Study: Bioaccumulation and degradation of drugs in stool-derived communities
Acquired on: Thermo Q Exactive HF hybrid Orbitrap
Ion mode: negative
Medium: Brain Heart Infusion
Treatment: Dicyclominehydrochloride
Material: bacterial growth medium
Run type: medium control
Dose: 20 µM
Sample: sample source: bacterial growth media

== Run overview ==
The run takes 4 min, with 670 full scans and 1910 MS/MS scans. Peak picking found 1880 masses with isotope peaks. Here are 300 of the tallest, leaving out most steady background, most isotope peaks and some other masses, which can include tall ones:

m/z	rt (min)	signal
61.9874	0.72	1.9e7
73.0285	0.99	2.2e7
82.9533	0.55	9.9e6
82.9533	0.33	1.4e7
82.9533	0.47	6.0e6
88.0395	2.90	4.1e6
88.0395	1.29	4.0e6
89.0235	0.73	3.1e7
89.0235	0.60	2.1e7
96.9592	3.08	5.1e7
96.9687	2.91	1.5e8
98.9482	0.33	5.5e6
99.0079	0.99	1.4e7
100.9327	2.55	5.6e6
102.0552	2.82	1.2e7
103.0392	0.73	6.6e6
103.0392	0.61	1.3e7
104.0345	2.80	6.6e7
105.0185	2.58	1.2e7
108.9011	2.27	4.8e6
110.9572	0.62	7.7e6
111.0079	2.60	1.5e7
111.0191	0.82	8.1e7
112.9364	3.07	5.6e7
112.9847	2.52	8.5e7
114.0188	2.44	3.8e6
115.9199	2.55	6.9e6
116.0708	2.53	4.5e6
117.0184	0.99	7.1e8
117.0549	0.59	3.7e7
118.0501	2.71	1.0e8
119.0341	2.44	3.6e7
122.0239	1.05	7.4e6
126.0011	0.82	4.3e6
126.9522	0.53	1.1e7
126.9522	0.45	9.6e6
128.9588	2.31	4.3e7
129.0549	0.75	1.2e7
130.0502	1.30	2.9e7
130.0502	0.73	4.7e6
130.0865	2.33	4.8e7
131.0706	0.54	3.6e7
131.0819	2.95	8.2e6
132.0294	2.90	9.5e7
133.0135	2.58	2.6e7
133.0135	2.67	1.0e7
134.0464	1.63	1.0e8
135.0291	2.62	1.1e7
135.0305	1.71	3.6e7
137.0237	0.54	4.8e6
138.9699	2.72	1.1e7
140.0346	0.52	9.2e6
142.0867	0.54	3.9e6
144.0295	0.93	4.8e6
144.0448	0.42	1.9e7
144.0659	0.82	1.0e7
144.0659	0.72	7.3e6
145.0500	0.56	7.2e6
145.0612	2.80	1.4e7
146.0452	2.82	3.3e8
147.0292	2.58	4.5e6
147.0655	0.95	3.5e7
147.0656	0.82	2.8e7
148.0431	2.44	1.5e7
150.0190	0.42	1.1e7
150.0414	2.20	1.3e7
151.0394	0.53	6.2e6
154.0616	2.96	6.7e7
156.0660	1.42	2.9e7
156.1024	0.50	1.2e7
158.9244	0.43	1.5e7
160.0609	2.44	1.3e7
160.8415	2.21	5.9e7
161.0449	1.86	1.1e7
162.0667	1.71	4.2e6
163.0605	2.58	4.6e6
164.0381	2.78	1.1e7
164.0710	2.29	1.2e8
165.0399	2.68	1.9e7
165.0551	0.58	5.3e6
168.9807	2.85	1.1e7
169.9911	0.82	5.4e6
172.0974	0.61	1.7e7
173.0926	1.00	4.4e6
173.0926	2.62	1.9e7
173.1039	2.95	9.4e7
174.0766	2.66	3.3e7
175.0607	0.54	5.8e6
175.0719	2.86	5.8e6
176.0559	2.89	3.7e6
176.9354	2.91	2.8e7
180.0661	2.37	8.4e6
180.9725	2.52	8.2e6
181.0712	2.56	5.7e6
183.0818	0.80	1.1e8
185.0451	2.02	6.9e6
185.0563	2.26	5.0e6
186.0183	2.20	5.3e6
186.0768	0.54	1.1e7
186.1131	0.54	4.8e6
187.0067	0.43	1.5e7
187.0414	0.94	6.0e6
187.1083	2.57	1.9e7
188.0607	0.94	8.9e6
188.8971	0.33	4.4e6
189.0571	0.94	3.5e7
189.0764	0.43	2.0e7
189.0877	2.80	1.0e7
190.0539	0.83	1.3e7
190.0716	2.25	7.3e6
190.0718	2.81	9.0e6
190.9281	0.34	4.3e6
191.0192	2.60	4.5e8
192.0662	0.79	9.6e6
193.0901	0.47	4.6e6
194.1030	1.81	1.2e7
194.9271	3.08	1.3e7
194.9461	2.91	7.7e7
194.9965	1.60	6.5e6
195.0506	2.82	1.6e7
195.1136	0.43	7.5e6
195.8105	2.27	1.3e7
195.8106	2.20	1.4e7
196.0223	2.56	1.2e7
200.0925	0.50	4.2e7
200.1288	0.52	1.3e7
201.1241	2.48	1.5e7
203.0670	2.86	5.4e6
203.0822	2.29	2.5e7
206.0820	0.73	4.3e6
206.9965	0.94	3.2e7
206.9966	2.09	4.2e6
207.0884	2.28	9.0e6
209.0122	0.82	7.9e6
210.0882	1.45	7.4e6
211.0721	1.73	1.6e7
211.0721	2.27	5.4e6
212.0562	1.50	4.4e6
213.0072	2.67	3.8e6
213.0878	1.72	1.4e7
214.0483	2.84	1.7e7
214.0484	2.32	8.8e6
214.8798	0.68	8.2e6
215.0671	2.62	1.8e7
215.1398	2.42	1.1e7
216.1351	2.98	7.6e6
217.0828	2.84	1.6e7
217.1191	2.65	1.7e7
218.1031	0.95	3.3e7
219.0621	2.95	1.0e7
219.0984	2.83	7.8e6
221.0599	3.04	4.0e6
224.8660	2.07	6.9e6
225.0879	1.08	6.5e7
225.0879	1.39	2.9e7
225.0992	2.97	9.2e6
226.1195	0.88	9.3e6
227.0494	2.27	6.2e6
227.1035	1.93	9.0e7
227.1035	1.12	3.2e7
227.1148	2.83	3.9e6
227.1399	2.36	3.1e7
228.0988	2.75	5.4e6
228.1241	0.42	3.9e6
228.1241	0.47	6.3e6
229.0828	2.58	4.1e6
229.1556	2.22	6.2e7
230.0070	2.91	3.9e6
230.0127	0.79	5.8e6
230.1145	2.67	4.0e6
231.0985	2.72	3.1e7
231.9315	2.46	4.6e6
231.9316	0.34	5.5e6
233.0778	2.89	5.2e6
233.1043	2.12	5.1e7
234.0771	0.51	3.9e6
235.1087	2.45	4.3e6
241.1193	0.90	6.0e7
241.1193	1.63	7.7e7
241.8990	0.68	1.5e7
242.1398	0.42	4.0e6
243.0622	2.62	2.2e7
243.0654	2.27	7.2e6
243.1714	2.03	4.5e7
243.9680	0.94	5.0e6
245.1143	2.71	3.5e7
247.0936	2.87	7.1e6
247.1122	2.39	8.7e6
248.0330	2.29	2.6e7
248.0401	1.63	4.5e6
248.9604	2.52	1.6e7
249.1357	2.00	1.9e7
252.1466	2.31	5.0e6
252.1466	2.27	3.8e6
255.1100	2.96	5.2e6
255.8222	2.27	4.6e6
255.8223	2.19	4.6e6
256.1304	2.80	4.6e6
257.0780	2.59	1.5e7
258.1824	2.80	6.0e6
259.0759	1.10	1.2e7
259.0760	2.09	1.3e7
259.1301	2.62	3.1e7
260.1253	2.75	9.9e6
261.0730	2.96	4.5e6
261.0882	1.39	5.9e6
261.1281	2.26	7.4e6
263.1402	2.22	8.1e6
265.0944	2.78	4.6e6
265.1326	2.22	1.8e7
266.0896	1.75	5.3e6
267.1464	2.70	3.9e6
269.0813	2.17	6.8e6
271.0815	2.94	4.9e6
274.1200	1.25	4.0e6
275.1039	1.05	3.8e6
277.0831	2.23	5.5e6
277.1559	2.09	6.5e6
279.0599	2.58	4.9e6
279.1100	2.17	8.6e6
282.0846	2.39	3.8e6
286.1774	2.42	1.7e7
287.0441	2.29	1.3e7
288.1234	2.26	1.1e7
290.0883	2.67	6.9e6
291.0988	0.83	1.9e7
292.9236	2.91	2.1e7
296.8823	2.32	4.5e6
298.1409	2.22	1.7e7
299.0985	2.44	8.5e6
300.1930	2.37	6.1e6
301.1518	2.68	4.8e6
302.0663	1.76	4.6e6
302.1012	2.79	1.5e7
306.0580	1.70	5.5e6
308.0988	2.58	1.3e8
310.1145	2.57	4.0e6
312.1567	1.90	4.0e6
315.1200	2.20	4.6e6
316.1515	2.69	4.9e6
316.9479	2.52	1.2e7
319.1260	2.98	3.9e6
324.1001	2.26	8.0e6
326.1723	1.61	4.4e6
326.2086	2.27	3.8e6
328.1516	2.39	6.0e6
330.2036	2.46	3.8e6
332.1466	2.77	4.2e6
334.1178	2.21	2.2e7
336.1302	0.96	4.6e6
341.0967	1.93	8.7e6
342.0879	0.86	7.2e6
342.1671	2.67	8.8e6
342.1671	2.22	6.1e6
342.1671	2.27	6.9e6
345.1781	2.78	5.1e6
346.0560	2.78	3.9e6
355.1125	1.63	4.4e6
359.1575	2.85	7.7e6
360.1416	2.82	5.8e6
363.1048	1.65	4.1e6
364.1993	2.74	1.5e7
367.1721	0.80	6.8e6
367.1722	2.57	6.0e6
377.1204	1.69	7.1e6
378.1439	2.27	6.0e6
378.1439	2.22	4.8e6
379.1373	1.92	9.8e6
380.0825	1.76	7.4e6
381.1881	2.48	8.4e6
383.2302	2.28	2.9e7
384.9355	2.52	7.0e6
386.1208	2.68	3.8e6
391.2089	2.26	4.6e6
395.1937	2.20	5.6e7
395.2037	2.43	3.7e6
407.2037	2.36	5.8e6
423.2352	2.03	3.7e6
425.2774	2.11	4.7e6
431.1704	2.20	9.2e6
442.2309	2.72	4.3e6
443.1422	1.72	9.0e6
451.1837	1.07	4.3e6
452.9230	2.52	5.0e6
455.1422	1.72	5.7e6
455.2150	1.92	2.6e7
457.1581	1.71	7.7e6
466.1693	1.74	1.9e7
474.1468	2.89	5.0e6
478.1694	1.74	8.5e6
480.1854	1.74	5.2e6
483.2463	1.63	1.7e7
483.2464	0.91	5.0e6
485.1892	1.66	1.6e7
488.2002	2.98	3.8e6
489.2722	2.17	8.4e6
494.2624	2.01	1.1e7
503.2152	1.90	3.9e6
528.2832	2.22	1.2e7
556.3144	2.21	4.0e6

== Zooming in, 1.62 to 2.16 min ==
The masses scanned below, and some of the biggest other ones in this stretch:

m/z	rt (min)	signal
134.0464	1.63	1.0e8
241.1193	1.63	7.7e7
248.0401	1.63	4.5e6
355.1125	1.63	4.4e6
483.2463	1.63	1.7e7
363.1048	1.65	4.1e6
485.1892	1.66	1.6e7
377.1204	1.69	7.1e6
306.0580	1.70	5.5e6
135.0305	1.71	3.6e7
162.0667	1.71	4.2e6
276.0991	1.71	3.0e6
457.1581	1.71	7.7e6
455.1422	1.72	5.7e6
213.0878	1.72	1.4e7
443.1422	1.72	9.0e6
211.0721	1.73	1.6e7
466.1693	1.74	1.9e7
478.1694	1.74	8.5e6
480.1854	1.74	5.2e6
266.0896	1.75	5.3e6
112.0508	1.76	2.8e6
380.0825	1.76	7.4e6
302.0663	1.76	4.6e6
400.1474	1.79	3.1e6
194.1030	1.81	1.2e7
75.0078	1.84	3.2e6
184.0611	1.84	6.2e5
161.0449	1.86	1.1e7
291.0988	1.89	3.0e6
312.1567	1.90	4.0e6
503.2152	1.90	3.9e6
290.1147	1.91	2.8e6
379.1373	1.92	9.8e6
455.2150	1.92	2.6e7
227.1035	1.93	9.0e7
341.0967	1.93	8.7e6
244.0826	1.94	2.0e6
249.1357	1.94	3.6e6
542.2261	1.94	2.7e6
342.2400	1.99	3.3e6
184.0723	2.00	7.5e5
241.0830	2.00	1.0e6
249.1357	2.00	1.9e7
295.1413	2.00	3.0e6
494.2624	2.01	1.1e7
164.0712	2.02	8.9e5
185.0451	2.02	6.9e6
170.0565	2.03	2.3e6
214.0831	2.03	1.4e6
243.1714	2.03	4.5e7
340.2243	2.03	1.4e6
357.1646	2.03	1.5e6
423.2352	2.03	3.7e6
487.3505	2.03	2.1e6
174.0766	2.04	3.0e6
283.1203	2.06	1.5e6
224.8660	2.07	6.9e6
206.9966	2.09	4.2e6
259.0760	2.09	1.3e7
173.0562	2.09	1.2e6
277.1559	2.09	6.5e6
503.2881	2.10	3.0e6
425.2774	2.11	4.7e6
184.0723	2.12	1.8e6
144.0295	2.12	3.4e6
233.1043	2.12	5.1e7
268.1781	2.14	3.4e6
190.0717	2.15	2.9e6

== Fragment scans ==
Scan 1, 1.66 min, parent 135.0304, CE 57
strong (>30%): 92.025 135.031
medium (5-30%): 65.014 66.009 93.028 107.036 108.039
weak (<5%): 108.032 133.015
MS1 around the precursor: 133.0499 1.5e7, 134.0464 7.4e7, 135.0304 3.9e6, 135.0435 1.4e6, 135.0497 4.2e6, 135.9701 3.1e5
The ion is C5H3N4O-. Likely class: Imidazopyrimidines.
Peak formulas, by exact mass:
  65.014 C3HN2- (loss of C2H2N2O)
  92.025 C4H2N3- (loss of HNCO)
  107.036 C4H3N4- (loss of CO)
  135.031 C5H3N4O- precursor

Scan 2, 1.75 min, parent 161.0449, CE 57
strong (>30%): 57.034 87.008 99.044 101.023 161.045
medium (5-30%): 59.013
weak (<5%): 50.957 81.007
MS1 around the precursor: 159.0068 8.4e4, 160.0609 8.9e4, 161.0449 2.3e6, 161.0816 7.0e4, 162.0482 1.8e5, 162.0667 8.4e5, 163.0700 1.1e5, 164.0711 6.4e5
The ion is C6H9O5-.
Peak formulas, by exact mass:
  57.034 C3H5O-
  59.013 C2H3O2-
  87.008 C3H3O3- (loss of C3H6O2)
  99.044 C5H7O2- (loss of CH2O3)
  101.023 C4H5O3- (loss of C2H4O2)
  161.045 C6H9O5- precursor

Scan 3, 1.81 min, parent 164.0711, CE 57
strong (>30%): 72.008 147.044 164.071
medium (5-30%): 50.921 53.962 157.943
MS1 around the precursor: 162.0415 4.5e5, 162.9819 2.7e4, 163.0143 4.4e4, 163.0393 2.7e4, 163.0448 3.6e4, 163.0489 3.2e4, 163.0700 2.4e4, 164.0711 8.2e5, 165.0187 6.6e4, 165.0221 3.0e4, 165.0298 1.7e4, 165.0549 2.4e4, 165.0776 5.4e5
Likely formula C9H11NO2 ([M-H]-, ion C9H10NO2-).
Ranked candidates for C9H11NO2 [M-H]-:
  Phenylalanine, NC(Cc1ccccc1)C(=O)O: 0.36
  other: 0.64
Peak formulas, by exact mass:
  72.008 C2H2NO2- (loss of C7H8)
  147.044 C9H7O2- (loss of NH3)
  164.071 C9H10NO2- precursor

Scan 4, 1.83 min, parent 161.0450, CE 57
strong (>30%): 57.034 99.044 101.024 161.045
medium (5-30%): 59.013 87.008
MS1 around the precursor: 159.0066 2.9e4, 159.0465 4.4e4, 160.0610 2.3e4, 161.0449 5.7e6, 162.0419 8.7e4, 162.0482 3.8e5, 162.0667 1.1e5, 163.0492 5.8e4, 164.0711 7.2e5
The ion is C6H9O5-. Likely class: Fatty Acyls.
Peak formulas, by exact mass:
  57.034 C3H5O-
  59.013 C2H3O2-
  87.008 C3H3O3- (loss of C3H6O2)
  99.044 C5H7O2- (loss of CH2O3)
  101.024 C4H5O3- (loss of C2H4O2)
  161.045 C6H9O5- precursor

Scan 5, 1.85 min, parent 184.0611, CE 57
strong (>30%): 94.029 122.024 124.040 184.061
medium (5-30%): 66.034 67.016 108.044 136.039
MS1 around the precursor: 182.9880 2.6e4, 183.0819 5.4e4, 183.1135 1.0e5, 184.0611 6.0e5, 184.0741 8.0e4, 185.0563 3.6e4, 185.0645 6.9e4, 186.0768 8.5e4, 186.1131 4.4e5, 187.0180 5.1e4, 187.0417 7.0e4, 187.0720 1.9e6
The ion is C8H10NO4-.
Peak formulas, by exact mass:
  66.034 C4H4N-
  94.029 C5H4NO- (loss of C3H6O3)
  108.044 C6H6NO- (loss of C2H4O3)
  122.024 C6H4NO2- (loss of C2H6O2)
  124.040 C6H6NO2- (loss of C2H4O2)
  136.039 C7H6NO2- (loss of CH4O2)
  184.061 C8H10NO4- precursor

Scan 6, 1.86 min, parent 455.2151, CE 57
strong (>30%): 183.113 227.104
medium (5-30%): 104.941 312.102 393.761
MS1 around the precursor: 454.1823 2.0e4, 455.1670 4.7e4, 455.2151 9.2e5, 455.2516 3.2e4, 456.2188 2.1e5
The ion is C20H31N4O8-. Likely class: Carboxylic acids and derivatives. Another ion of the same compound would help confirm this.
Peak formulas, by exact mass:
  183.113 C9H15N2O2-

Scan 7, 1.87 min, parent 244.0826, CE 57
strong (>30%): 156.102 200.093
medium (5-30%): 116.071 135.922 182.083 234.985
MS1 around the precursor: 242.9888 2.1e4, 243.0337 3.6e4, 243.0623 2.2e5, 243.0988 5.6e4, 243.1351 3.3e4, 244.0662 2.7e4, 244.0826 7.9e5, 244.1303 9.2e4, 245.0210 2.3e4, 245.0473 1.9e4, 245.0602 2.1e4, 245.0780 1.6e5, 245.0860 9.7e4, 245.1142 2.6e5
Likely formula C10H15NO6 ([M-H]-, ion C10H14NO6-). Likely class: Carboxylic acids and derivatives.
Peak formulas, by exact mass:
  116.071 C5H10NO2-
  156.102 C8H14NO2- (loss of C2O4)
  200.093 C9H14NO4- (loss of CO2)

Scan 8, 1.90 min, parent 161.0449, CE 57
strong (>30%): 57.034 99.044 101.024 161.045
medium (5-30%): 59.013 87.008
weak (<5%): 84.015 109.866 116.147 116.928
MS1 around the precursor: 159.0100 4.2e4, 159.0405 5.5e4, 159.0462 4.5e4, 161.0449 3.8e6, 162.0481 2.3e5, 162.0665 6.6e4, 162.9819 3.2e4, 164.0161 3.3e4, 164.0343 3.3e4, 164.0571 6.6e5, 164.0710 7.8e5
The ion is C6H9O5-. Likely class: Fatty Acyls.
Peak formulas, by exact mass:
  57.034 C3H5O-
  59.013 C2H3O2-
  87.008 C3H3O3- (loss of C3H6O2)
  99.044 C5H7O2- (loss of CH2O3)
  101.024 C4H5O3- (loss of C2H4O2)
  161.045 C6H9O5- precursor

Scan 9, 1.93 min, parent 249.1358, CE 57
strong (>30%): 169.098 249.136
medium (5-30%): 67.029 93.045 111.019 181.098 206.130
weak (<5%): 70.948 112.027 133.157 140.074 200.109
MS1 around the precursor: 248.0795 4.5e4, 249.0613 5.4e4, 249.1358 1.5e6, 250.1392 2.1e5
The ion is C12H17N4O2-. Likely class: Carboxylic acids and derivatives.
Peak formulas, by exact mass:
  67.029 C3H3N2-
  93.045 C5H5N2-
  111.019 C4H3N2O2-
  169.098 C8H13N2O2- (loss of C4H4N2)
  181.098 C9H13N2O2- (loss of C3H4N2)
  206.130 C11H16N3O- (loss of HNCO)
  249.136 C12H17N4O2- precursor

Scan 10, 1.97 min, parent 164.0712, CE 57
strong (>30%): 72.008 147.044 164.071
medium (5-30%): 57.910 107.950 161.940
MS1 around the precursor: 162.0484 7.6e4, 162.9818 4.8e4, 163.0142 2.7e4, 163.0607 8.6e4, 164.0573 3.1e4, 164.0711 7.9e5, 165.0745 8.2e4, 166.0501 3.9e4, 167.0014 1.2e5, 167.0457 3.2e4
Likely formula C9H11NO2 ([M-H]-, ion C9H10NO2-).
Ranked candidates for C9H11NO2 [M-H]-:
  Phenylalanine, NC(Cc1ccccc1)C(=O)O: 0.37
  other: 0.63
Peak formulas, by exact mass:
  72.008 C2H2NO2- (loss of C7H8)
  147.044 C9H7O2- (loss of NH3)
  164.071 C9H10NO2- precursor

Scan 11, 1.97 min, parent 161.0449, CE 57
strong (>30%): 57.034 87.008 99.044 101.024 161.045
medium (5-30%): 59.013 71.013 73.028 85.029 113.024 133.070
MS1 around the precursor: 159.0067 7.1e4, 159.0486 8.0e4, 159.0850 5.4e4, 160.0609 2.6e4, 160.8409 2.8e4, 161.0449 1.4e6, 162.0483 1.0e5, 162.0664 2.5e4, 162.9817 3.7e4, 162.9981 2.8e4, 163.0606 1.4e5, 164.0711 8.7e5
[M-H]- of C6H10O5. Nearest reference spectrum Meglutol, CC(O)(CC(=O)O)CC(=O)O; the fit is partial, so an isomer is as likely.
Peak formulas, by exact mass:
  57.034 C3H5O-
  59.013 C2H3O2-
  73.028 C3H5O2- (loss of C3H4O3)
  99.044 C5H7O2- (loss of CH2O3)
  101.024 C4H5O3- (loss of C2H4O2)
  161.045 C6H9O5- precursor

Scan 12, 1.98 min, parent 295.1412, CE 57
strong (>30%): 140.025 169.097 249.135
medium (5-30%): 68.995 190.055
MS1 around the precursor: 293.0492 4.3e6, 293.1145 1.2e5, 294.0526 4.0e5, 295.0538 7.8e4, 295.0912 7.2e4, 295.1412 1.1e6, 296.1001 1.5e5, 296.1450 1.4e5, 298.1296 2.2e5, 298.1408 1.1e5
The ion is C13H19N4O4-. Likely class: Carboxylic acids and derivatives. Another ion of the same compound would help confirm this.
Peak formulas, by exact mass:
  169.097 C8H13N2O2-
  249.135 C12H17N4O2- (loss of CH2O2)

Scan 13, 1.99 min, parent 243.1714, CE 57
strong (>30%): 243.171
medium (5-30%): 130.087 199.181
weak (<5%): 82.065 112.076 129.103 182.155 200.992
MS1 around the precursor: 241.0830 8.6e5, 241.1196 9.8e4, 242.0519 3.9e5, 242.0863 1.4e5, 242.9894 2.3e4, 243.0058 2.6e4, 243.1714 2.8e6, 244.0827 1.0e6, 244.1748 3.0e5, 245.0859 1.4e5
The ion is C12H23N2O3-. Likely class: Carboxylic acids and derivatives.
Peak formulas, by exact mass:
  82.065 C5H8N-
  112.076 C6H10NO-
  129.103 C6H13N2O-
  130.087 C6H12NO2-
  182.155 C11H20NO- (loss of CH3NO2)
  199.181 C11H23N2O- (loss of CO2)
  243.171 C12H23N2O3- precursor

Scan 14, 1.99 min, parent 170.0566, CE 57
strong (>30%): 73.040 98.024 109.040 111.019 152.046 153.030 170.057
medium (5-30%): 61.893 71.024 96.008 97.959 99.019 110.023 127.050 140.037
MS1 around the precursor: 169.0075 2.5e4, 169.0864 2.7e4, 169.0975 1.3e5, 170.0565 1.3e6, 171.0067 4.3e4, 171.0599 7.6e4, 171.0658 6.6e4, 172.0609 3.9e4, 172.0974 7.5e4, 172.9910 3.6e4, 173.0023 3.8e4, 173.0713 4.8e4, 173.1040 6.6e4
The ion is C6H8N3O3-.
Peak formulas, by exact mass:
  71.024 C2H3N2O- (loss of C4H5NO2)
  73.040 C2H5N2O- (loss of C4H3NO2)
  96.008 C4H2NO2- (loss of C2H6N2O)
  98.024 C4H4NO2- (loss of C2H4N2O)
  99.019 C3H3N2O2- (loss of C3H5NO)
  109.040 C5H5N2O- (loss of CH3NO2)
  110.023 C5H4NO2- (loss of CH4N2O)
  111.019 C4H3N2O2- (loss of C2H5NO)
  127.050 C5H7N2O2- (loss of HNCO)
  152.046 C6H6N3O2- (loss of H2O)
  153.030 C6H5N2O3- (loss of NH3)
  170.057 C6H8N3O3- precursor

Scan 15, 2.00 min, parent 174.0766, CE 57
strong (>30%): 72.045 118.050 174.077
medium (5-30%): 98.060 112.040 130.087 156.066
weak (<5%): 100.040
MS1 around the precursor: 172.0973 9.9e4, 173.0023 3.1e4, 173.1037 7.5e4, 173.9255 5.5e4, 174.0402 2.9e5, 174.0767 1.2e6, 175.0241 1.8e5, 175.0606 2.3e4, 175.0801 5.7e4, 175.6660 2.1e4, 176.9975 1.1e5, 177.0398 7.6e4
The ion is C7H12NO4-. Likely class: Carboxylic acids and derivatives.
Peak formulas, by exact mass:
  72.045 C3H6NO-
  98.060 C5H8NO- (loss of C2H4O3)
  100.040 C4H6NO2- (loss of C3H6O2)
  112.040 C5H6NO2- (loss of C2H6O2)
  118.050 C4H8NO3- (loss of C3H4O)
  130.087 C6H12NO2- (loss of CO2)
  156.066 C7H10NO3- (loss of H2O)
  174.077 C7H12NO4- precursor

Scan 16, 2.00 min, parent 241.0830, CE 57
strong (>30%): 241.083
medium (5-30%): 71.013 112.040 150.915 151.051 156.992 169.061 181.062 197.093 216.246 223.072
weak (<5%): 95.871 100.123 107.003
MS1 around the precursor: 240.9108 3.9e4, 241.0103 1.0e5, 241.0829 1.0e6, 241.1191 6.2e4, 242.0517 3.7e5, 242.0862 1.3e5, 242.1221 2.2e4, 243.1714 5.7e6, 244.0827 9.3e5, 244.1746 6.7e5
The ion is C10H13N2O5-.
Peak formulas, by exact mass:
  71.013 C3H3O2-
  112.040 C5H6NO2-
  151.051 C7H7N2O2- (loss of C3H6O3)
  169.061 C7H9N2O3- (loss of C3H4O2)
  181.062 C8H9N2O3- (loss of C2H4O2)
  197.093 C9H13N2O3- (loss of CO2)
  223.072 C10H11N2O4- (loss of H2O)
  241.083 C10H13N2O5- precursor

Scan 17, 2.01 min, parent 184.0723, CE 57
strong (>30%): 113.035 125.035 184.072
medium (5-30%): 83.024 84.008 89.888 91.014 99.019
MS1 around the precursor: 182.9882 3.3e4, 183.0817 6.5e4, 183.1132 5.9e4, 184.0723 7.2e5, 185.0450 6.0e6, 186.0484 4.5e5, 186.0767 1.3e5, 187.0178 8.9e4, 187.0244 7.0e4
Likely formula C7H11N3O3 ([M-H]-, ion C7H10N3O3-). Likely class: Carboxylic acids and derivatives.
Ranked candidates for C7H11N3O3 [M-H]-:
  3-[(2S)-3,6-dioxopiperazin-2-yl]propanamide, NC(=O)CCC1NC(=O)CNC1=O (in silico): 0.15
  2-(5-methyl-3,6-dioxopiperazin-2-yl)acetamide, CC1NC(=O)C(CC(N)=O)NC1=O: 0.03
  other: 0.82
Peak formulas, by exact mass:
  83.024 C3H3N2O-
  84.008 C3H2NO2-
  99.019 C3H3N2O2- (loss of C4H7NO)
  113.035 C4H5N2O2- (loss of C3H5NO)
  125.035 C5H5N2O2- (loss of C2H5NO)
  184.072 C7H10N3O3- precursor

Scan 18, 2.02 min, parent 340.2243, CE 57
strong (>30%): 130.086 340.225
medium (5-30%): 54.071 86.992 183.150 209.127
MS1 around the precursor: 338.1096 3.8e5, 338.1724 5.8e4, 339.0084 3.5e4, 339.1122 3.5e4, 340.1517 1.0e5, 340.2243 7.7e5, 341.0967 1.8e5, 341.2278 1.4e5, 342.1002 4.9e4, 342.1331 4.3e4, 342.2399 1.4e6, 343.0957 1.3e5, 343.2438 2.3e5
The ion is C17H30N3O4-.
Peak formulas, by exact mass:
  130.086 C6H12NO2-
  183.150 C10H19N2O-
  209.127 C11H17N2O2-
  340.225 C17H30N3O4- precursor

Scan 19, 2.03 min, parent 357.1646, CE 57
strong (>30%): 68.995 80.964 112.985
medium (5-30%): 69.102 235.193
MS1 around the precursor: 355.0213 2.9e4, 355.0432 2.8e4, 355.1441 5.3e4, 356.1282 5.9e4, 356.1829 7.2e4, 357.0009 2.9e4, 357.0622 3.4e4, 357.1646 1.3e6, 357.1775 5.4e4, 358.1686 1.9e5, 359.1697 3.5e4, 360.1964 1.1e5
Appears at about the same time as scan 13, and together they fit one molecule, C12H24N2O3, as [M-H]- there and [M+CF3COO]- here. So this ion is probably C14H24F3N2O5-.
Peak formulas, by exact mass:
  68.995 CF3-
  112.985 C2F3O2-

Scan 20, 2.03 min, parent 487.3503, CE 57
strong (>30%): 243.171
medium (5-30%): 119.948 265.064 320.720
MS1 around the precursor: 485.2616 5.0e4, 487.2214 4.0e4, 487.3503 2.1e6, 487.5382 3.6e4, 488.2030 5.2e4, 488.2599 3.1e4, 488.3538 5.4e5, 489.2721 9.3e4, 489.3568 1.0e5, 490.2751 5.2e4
Elutes with scan 13, and the two masses fit one molecule, C12H24N2O3, as [M-H]- there and [2M-H]- here. The ion is then C24H47N4O6-.
Peak formulas, by exact mass:
  243.171 C12H23N2O3-

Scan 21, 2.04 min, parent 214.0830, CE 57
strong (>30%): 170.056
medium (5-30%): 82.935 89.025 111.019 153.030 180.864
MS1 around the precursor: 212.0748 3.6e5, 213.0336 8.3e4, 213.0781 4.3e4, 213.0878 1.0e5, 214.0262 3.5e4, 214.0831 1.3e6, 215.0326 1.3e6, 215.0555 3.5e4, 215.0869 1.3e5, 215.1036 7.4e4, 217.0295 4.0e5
Likely formula C8H13N3O4 ([M-H]-, ion C8H12N3O4-).
Peak formulas, by exact mass:
  89.025 C3H5O3-
  111.019 C4H3N2O2-
  153.030 C6H5N2O3- (loss of C2H7NO)
  170.056 C6H8N3O3- (loss of C2H4O)

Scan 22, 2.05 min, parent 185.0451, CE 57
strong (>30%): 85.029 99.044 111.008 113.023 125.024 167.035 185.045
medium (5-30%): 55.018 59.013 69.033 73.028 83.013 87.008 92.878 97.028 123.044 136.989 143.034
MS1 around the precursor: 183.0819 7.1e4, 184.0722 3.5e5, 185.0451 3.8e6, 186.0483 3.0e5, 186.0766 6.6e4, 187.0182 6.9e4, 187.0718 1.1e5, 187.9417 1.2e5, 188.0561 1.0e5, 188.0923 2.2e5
Formula only (level 4): ion C8H9O5-; adduct uncertain.
Peak formulas, by exact mass:
  55.018 C3H3O-
  59.013 C2H3O2-
  69.033 C4H5O-
  73.028 C3H5O2-
  83.013 C4H3O2-
  85.029 C4H5O2-
  87.008 C3H3O3- (loss of C5H6O2)
  97.028 C5H5O2- (loss of C3H4O3)
  99.044 C5H7O2- (loss of C3H2O3)
  111.008 C5H3O3- (loss of C3H6O2)
  113.023 C5H5O3- (loss of C3H4O2)
  123.044 C7H7O2- (loss of CH2O3)
  125.024 C6H5O3- (loss of C2H4O2)
  143.034 C6H7O4- (loss of C2H2O)
  167.035 C8H7O4- (loss of H2O)
  185.045 C8H9O5- precursor

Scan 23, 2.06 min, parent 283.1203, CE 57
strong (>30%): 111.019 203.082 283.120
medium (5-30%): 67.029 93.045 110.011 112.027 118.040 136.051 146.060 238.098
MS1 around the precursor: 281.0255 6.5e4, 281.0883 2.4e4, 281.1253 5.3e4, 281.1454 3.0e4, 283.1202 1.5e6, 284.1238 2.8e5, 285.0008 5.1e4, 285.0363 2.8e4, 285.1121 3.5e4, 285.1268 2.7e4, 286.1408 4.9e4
The ion is C15H15N4O2-. Likely class: Carboxylic acids and derivatives.
Peak formulas, by exact mass:
  67.029 C3H3N2-
  93.045 C5H5N2-
  111.019 C4H3N2O2-
  118.040 C6H4N3-
  136.051 C6H6N3O-
  146.060 C9H8NO-
  203.082 C11H11N2O2- (loss of C4H4N2)
  238.098 C14H12N3O- (loss of CH3NO)
  283.120 C15H15N4O2- precursor

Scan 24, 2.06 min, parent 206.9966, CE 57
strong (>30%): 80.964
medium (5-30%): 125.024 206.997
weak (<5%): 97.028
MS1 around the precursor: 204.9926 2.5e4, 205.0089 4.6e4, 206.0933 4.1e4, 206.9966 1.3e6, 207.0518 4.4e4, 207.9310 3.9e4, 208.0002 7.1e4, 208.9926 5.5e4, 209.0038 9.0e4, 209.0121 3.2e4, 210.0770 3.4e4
The ion is C6H7O6S-.
Peak formulas, by exact mass:
  80.964 HO3S-
  125.024 C6H5O3- (loss of H2O3S)
  206.997 C6H7O6S- precursor

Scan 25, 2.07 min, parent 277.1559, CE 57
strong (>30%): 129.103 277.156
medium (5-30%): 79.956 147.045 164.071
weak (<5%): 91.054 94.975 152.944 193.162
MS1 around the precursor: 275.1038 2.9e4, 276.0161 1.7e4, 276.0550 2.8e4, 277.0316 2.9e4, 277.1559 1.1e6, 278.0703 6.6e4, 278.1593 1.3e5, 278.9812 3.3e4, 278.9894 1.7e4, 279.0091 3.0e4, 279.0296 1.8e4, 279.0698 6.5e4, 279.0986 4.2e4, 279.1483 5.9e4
The ion is C15H21N2O3-. Likely class: Carboxylic acids and derivatives.
Peak formulas, by exact mass:
  91.054 C7H7-
  129.103 C6H13N2O-
  147.045 C9H7O2-
  164.071 C9H10NO2-
  277.156 C15H21N2O3- precursor

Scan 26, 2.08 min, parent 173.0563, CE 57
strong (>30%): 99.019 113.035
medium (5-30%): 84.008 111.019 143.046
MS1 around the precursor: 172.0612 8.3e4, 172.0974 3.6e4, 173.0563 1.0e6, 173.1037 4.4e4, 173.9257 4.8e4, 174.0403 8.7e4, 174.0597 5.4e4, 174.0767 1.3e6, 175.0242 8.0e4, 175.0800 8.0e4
The ion is C6H9N2O4-.
Peak formulas, by exact mass:
  84.008 C3H2NO2- (loss of C3H7NO2)
  99.019 C3H3N2O2- (loss of C3H6O2)
  111.019 C4H3N2O2- (loss of C2H6O2)
  113.035 C4H5N2O2- (loss of C2H4O2)
  143.046 C5H7N2O3- (loss of CH2O)

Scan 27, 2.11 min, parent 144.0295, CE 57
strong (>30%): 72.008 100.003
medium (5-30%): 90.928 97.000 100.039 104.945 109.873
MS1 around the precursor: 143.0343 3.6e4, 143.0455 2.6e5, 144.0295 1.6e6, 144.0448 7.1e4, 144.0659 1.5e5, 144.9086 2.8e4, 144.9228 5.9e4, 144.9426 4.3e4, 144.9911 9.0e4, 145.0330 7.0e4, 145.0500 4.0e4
Likely formula C5H7NO4 ([M-H]-, ion C5H6NO4-).
Ranked candidates for C5H7NO4 [M-H]-:
  [(2S,3R)-2-methyl-4-oxooxetan-3-yl]carbamic acid, CC1OC(=O)C1NC(=O)O: 0.35
  5-methyl-2-oxo-1,3-oxazolidine-4-carboxylic acid, CC1OC(=O)NC1C(=O)O: 0.28
  4-(1-hydroxyethyl)-1,3-oxazolidine-2,5-dione, CC(O)C1NC(=O)OC1=O: 0.04
  other: 0.33
Peak formulas, by exact mass:
  72.008 C2H2NO2- (loss of C3H4O2)
  100.003 C3H2NO3- (loss of C2H4O)
  100.039 C4H6NO2- (loss of CO2)

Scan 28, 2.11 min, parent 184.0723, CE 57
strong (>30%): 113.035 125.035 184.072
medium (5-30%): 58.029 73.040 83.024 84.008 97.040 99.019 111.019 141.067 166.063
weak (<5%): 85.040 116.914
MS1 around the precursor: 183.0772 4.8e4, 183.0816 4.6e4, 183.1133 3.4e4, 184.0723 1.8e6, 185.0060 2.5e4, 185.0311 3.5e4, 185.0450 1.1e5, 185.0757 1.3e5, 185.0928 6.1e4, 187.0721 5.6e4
The ion is C7H10N3O3-.
Peak formulas, by exact mass:
  58.029 C2H4NO-
  73.040 C2H5N2O-
  83.024 C3H3N2O-
  84.008 C3H2NO2-
  85.040 C3H5N2O- (loss of C4H5NO2)
  97.040 C4H5N2O- (loss of C3H5NO2)
  99.019 C3H3N2O2- (loss of C4H7NO)
  111.019 C4H3N2O2- (loss of C3H7NO)
  113.035 C4H5N2O2- (loss of C3H5NO)
  125.035 C5H5N2O2- (loss of C2H5NO)
  141.067 C6H9N2O2- (loss of HNCO)
  184.072 C7H10N3O3- precursor

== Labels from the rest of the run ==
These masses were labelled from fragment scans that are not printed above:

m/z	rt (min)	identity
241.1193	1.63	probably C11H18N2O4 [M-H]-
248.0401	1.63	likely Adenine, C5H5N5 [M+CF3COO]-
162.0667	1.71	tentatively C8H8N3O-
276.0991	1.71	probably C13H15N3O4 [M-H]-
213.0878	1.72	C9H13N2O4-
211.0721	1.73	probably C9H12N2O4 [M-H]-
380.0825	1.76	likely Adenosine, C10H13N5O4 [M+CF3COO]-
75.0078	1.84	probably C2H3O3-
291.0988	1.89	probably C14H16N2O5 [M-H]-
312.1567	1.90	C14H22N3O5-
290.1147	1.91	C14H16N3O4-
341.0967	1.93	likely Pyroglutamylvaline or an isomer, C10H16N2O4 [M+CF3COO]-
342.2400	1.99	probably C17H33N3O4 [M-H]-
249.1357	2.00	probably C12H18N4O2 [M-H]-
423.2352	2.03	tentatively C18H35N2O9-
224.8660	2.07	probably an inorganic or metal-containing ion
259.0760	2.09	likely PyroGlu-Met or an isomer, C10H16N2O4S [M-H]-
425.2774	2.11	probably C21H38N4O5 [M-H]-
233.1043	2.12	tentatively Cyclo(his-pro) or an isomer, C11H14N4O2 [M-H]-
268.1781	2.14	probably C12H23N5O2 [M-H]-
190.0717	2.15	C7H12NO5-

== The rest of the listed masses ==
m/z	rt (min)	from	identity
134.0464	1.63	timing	probably [M-H]- of the molecule that gives 248.0401 (likely Adenine)
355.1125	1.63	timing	probably [M+CF3COO]- of the molecule that gives 241.1193 (C11H18N2O4)
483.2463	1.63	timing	probably [2M-H]- of the molecule that gives 241.1193 (C11H18N2O4)
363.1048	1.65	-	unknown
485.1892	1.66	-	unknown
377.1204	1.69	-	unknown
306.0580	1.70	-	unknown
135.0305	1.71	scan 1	C5H3N4O-
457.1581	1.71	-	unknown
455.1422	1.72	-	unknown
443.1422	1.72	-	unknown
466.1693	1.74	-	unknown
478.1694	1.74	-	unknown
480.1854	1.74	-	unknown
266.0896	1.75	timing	probably [M-H]- of the molecule that gives 380.0825 (likely Adenosine)
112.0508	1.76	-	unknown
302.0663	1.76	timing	probably [M+Cl]- of the molecule that gives 380.0825 (likely Adenosine)
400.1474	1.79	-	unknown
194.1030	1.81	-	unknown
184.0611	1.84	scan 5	C8H10NO4-
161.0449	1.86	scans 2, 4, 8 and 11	tentatively Meglutol or an isomer, C6H10O5 [M-H]-
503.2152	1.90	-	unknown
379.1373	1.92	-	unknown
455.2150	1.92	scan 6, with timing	probably [2M-H]- of the molecule that gives 341.0967 (likely Pyroglutamylvaline or an isomer)
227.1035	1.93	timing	probably [M-H]- of the molecule that gives 341.0967 (likely Pyroglutamylvaline or an isomer)
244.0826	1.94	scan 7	probably C10H15NO6 [M-H]-
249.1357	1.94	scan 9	C12H17N4O2-
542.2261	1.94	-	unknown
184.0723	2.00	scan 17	probably C7H11N3O3 [M-H]-
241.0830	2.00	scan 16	C10H13N2O5-
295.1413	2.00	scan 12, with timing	probably [M+HCOO]- of the molecule that gives 249.1357 (C12H18N4O2)
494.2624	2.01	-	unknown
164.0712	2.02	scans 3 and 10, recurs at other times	probably C9H11NO2 [M-H]- (perhaps background, or a peak's tail)
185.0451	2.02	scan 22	C8H9O5-
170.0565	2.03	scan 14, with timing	C6H8N3O3-, probably an in-source fragment of the molecule that gives 214.0831 (C8H13N3O4)
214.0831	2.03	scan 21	probably C8H13N3O4 [M-H]-
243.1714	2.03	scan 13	C12H23N2O3-, which with 357.1646 and 487.3505 fits [M-H]- of C12H24N2O3
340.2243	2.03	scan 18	C17H30N3O4-
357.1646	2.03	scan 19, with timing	probably [M+CF3COO]- of the molecule that gives 243.1714 (C12H24N2O3)
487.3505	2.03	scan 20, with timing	probably [2M-H]- of the molecule that gives 243.1714 (C12H24N2O3)
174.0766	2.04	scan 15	C7H12NO4-
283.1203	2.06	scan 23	C15H15N4O2-
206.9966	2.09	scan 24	C6H7O6S-
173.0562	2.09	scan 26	C6H9N2O4-
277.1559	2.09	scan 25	C15H21N2O3-
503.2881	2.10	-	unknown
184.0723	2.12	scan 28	C7H10N3O3-
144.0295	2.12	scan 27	probably C5H7NO4 [M-H]-

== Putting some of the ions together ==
- At 1.63 min, 2 masses probably come from one molecule, likely Adenine (C5H5N5): 248.0401 [M+CF3COO]- and 134.0464 [M-H]-.
- At 1.63 min, 3 masses probably come from one molecule, C11H18N2O4: 241.1193 [M-H]-, 355.1125 [M+CF3COO]- and 483.2463 [2M-H]-.
- At 1.76 min, 3 masses probably come from one molecule, likely Adenosine (C10H13N5O4): 380.0825 [M+CF3COO]-, 266.0896 [M-H]- and 302.0663 [M+Cl]-.
- At 1.93 min, 3 masses probably come from one molecule, likely Pyroglutamylvaline or an isomer (C10H16N2O4): 341.0967 [M+CF3COO]-, 227.1035 [M-H]- and 455.2150 [2M-H]-.
- At 2.00 min, 2 masses probably come from one molecule, C12H18N4O2: 249.1357 [M-H]- and 295.1413 [M+HCOO]-.
- At 2.03 min, 2 masses probably come from one molecule, C8H13N3O4: 214.0831 [M-H]- and 170.0565 fragment.
- At 2.03 min, 3 masses probably come from one molecule, C12H24N2O3: 243.1714 [M-H]-, 357.1646 [M+CF3COO]- and 487.3505 [2M-H]-.